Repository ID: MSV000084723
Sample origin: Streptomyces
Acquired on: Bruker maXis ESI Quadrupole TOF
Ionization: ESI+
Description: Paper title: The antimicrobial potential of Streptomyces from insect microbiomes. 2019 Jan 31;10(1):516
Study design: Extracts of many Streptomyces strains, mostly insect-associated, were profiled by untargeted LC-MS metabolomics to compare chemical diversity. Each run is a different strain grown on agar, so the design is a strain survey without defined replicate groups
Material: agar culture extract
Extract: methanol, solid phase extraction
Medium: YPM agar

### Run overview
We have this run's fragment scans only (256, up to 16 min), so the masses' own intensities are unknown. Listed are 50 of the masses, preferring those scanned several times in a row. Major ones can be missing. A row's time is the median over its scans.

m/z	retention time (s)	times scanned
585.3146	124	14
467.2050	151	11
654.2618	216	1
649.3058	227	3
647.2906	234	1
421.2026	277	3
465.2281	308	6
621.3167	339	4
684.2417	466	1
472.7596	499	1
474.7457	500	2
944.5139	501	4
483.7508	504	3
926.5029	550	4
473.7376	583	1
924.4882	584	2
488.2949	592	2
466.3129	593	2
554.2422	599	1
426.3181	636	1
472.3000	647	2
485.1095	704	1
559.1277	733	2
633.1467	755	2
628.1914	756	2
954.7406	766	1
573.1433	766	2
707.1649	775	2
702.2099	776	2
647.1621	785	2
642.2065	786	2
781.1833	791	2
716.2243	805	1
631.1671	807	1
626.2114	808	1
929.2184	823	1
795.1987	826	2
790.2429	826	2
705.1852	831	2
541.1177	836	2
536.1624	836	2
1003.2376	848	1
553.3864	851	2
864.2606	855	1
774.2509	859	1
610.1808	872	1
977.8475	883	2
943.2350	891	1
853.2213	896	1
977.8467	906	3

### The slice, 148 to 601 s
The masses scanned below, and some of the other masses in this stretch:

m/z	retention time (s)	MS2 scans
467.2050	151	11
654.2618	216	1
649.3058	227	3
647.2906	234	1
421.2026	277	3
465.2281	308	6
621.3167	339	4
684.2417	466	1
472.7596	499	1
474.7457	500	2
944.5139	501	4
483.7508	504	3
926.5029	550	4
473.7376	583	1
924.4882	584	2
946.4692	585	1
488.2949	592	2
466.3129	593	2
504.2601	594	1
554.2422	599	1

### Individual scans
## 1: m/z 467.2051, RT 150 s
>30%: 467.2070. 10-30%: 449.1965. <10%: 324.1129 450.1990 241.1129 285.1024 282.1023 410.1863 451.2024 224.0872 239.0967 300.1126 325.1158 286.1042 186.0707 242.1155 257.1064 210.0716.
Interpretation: Formula C26H25F3N4O ([M+H]+), rings plus double bonds: 15. No structure assigned.
Annotated peaks:
  467.2070 C26H26F3N4O+ (precursor)
  449.1965 C26H24F3N4+
  410.1863 C24H23F3N3+
  300.1126 C19H14N3O+
  285.1024 C19H13N2O+
  239.0967 C15H12FN2+
  186.0707 C12H9FN+

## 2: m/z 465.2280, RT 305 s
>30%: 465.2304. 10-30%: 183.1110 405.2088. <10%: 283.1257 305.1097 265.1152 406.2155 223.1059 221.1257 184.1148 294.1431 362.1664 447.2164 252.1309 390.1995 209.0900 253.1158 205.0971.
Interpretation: Likely formula C20H34N4O7 ([M+Na]+, ion C20H34N4NaO7+).
Annotated peaks:
  465.2304 C20H34N4NaO7+ (precursor)
  405.2088 C18H30N4NaO5+
  390.1995 C18H29N3NaO5+
  362.1664 C16H25N3NaO5+
  252.1309 C10H19N3NaO3+
Ranked candidates for C20H34N4O7 [M+Na]+:
  0.22 CC(=O)N(O)CCCCCNC(=O)CCC(=O)N(O)CCCCCN1C(=O)CCC1=O (in silico)
  0.78 other

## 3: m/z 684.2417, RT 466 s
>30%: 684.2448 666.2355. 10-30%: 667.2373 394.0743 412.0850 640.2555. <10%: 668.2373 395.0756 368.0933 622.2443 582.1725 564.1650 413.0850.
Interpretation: Neutral losses: H2O to 666.2355, CO2 to 640.2555. Formula candidates: C38H38NO11+ 0.27; C26H42N3O18+ 0.21. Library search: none.

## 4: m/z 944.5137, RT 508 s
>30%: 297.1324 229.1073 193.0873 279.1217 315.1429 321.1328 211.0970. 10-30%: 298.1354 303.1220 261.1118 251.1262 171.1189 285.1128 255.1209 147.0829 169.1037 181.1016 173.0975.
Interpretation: Ion formula probably C47H78NO18+.
Annotated peaks:
  321.1328 C17H21O6+
  315.1429 C15H23O7+
  303.1220 C17H19O5+
  297.1324 C15H21O6+
  285.1128 C17H17O4+
  279.1217 C15H19O5+
  261.1118 C15H17O4+
  255.1209 C13H19O5+
  251.1262 C14H19O4+
  229.1073 C11H17O5+
  211.0970 C11H15O4+
  193.0873 C11H13O3+
  181.1016 C14H13+
  173.0975 C12H13O+
  171.1189 C13H15+
  169.1037 C13H13+

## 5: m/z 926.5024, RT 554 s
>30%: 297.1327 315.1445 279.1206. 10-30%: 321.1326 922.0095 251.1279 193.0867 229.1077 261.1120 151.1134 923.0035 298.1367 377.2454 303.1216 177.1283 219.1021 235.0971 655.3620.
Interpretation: Ion formula probably C47H76NO17+.
Annotated peaks:
  655.3620 C30H55O15+
  377.2454 C26H33O2+
  321.1326 C17H21O6+
  315.1445 C15H23O7+
  303.1216 C17H19O5+
  297.1327 C15H21O6+
  261.1120 C15H17O4+
  251.1279 C14H19O4+
  235.0971 C13H15O4+
  229.1077 C11H17O5+
  219.1021 C13H15O3+
  193.0867 C11H13O3+
  177.1283 C12H17O+
  151.1134 C10H15O+

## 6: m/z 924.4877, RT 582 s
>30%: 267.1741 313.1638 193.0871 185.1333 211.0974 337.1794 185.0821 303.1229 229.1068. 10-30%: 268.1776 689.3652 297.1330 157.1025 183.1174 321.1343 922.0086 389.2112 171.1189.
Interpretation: Likely formula C47H73NO17 ([M+H]+, ion C47H74NO17+).
Annotated peaks:
  689.3652 C30H57O17+
  389.2112 C26H29O3+
  337.1794 C22H25O3+
  321.1343 C17H21O6+
  313.1638 C16H25O6+
  303.1229 C17H19O5+
  297.1330 C15H21O6+
  267.1741 C19H23O+
  229.1068 C11H17O5+
  211.0974 C11H15O4+
  193.0871 C11H13O3+
  185.1333 C14H17+
  185.0821 C9H13O4+
  183.1174 C14H15+
  171.1189 C13H15+
  157.1025 C12H13+
Ranked candidates for C47H73NO17 [M+H]+:
  0.14 Amphotericin B, CC1C=CC=CC=CC=CC=CC=CC=CC(OC2OC(C)C(O)C(N)C2O)CC2OC(O)(CC(O)CC(O)C(O)CCC(O)CC(O)CC(=O)OC(C)C(C)C1O)CC(O)C2C(=O)O
  0.12 AmBiosone, CC1C=CC=CC=CC=CC=CC=CC=CC(OC2OC(C)C(O)C(N)C2O)CC2OC(O)(CC(O)CC(O)CCC(O)C(O)CC(O)CC(=O)OC(C)C(C)C1O)CC(O)C2C(=O)O
  0.11 CC1C=CC=CC=CC=CC=CC=CC=CC(OC2OC(C)C(O)C(N)C2O)CC2OC(O)(CC(O)C(O)CCC(O)CC(O)CC(O)CC(=O)OC(C)C(C)C1O)CC(O)C2C(=O)O
  0.63 other

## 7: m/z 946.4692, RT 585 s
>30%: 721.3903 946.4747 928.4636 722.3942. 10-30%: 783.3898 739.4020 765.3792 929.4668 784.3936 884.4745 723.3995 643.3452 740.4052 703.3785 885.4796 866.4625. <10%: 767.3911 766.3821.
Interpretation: Appears at about the same time as scan 6, and together they fit one molecule, C47H73NO17, as [M+H]+ there and [M+Na]+ here. [M+Na]+ of C47H73NO17; a weak lead is CC1C=CC=CC=CC=CC=CC=CC=CC(OC2OC(C)C(O)C(N)C2O)CC2OC(O)(CC(O)CC(O)CC(O)CC(O)CC(O)CC(=O)OC(C)C(C)C1O)CC(O)C2C(=O)O or something close to it. This ion alone may not settle the call.
Annotated peaks:
  946.4747 C47H73NNaO17+ (precursor)
  928.4636 C47H71NNaO16+
  784.3936 C40H59NNaO13+
  721.3903 C40H58NaO10+

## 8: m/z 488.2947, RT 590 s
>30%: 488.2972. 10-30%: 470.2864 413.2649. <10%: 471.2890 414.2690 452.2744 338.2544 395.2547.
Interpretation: [M+Na]+ of C26H43NO6; probably glycocholic acid, CC(CCC(=O)NCC(=O)O)C1CCC2C3C(O)CC4CC(O)CCC4(C)C3CC(O)C12C or a near isomer. Likely class: Steroids and steroid derivatives.
Annotated peaks:
  488.2972 C26H43NNaO6+ (precursor)
  470.2864 C26H41NNaO5+
  413.2649 C24H38NaO4+
  338.2544 C16H36NO6+
Ranked candidates for C26H43NO6 [M+Na]+:
  0.39 glycocholic acid, CC(CCC(=O)NCC(=O)O)C1CCC2C3C(O)CC4CC(O)CCC4(C)C3CC(O)C12C
  0.11 CC(CCC(=O)NCC(=O)O)C1CCC2C3CC(O)C4CC(O)CCC4(C)C3CC(O)C12C
  0.05 CC(CCC(=O)NCC(=O)O)C1CCC2C3(O)CCC4CC(O)CCC4(C)C3CC(O)C12C
  0.45 other

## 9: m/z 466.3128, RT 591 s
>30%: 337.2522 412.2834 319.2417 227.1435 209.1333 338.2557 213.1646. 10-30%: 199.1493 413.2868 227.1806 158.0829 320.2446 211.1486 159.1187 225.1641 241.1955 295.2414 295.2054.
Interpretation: Appears at about the same time as scan 8, and together they fit one molecule, C26H43NO6, as [M+Na]+ there and [M+H]+ here. Level 3: C26H43NO6 | [M+H]+ | glycocholic acid or isomer | CC(CCC(=O)NCC(=O)O)C1CCC2C3C(O)CC4CC(O)CCC4(C)C3CC(O)C12C. Belongs to Lipids and lipid-like molecules / Steroids and steroid derivatives.
Annotated peaks:
  412.2834 C26H38NO3+
  337.2522 C24H33O+
  319.2417 C24H31+
  241.1955 C18H25+
  227.1806 C17H23+
  227.1435 C16H19O+
  225.1641 C17H21+
  213.1646 C16H21+
  211.1486 C16H19+
  209.1333 C16H17+
  199.1493 C15H19+
  159.1187 C12H15+
  158.0829 C7H12NO3+

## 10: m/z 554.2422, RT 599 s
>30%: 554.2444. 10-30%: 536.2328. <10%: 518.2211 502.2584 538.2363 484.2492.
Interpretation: Formula C31H29F2N7O ([M+H]+), rings plus double bonds: 20. No structure assigned.
Annotated peaks:
  554.2444 C31H30F2N7O+ (precursor)
  536.2328 C31H28F2N7+

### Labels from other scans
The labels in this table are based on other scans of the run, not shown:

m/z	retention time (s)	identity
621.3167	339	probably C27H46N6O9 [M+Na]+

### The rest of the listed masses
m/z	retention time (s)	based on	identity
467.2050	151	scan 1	probably C26H25F3N4O [M+H]+
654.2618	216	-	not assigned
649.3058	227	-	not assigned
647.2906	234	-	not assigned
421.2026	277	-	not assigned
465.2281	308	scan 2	probably C20H34N4O7 [M+Na]+
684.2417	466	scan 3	not assigned
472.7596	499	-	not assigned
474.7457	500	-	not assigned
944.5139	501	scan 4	tentatively C47H78NO18+
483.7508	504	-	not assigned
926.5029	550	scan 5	tentatively C47H76NO17+
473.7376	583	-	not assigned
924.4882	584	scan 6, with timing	probably [M+H]+ of the molecule that gives 946.4692 (C47H73NO17)
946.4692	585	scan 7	tentatively CC1C=CC=CC=CC=CC=CC=CC=CC(OC2OC(C)C(O)C(N)C2O)CC2OC(O)(CC(O)CC(O)CC(O)CC(O)CC(O)CC(=O)OC(C)C(C)C1O)CC(O)C2C(=O)O or an isomer, C47H73NO17 [M+Na]+
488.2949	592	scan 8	likely glycocholic acid or an isomer, C26H43NO6 [M+Na]+
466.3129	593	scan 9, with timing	probably [M+H]+ of the molecule that gives 488.2949 (likely glycocholic acid or an isomer)
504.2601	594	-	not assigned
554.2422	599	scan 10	probably C31H29F2N7O [M+H]+

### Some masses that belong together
- At 585 s, 2 masses probably come from one molecule, tentatively CC1C=CC=CC=CC=CC=CC=CC=CC(OC2OC(C)C(O)C(N)C2O)CC2OC(O)(CC(O)CC(O)CC(O)CC(O)CC(O)CC(=O)OC(C)C(C)C1O)CC(O)C2C(=O)O or an isomer (C47H73NO17): 946.4692 [M+Na]+ and 924.4882 [M+H]+.
- At 592 s, 2 masses probably come from one molecule, likely glycocholic acid or an isomer (C26H43NO6): 488.2949 [M+Na]+ and 466.3129 [M+H]+.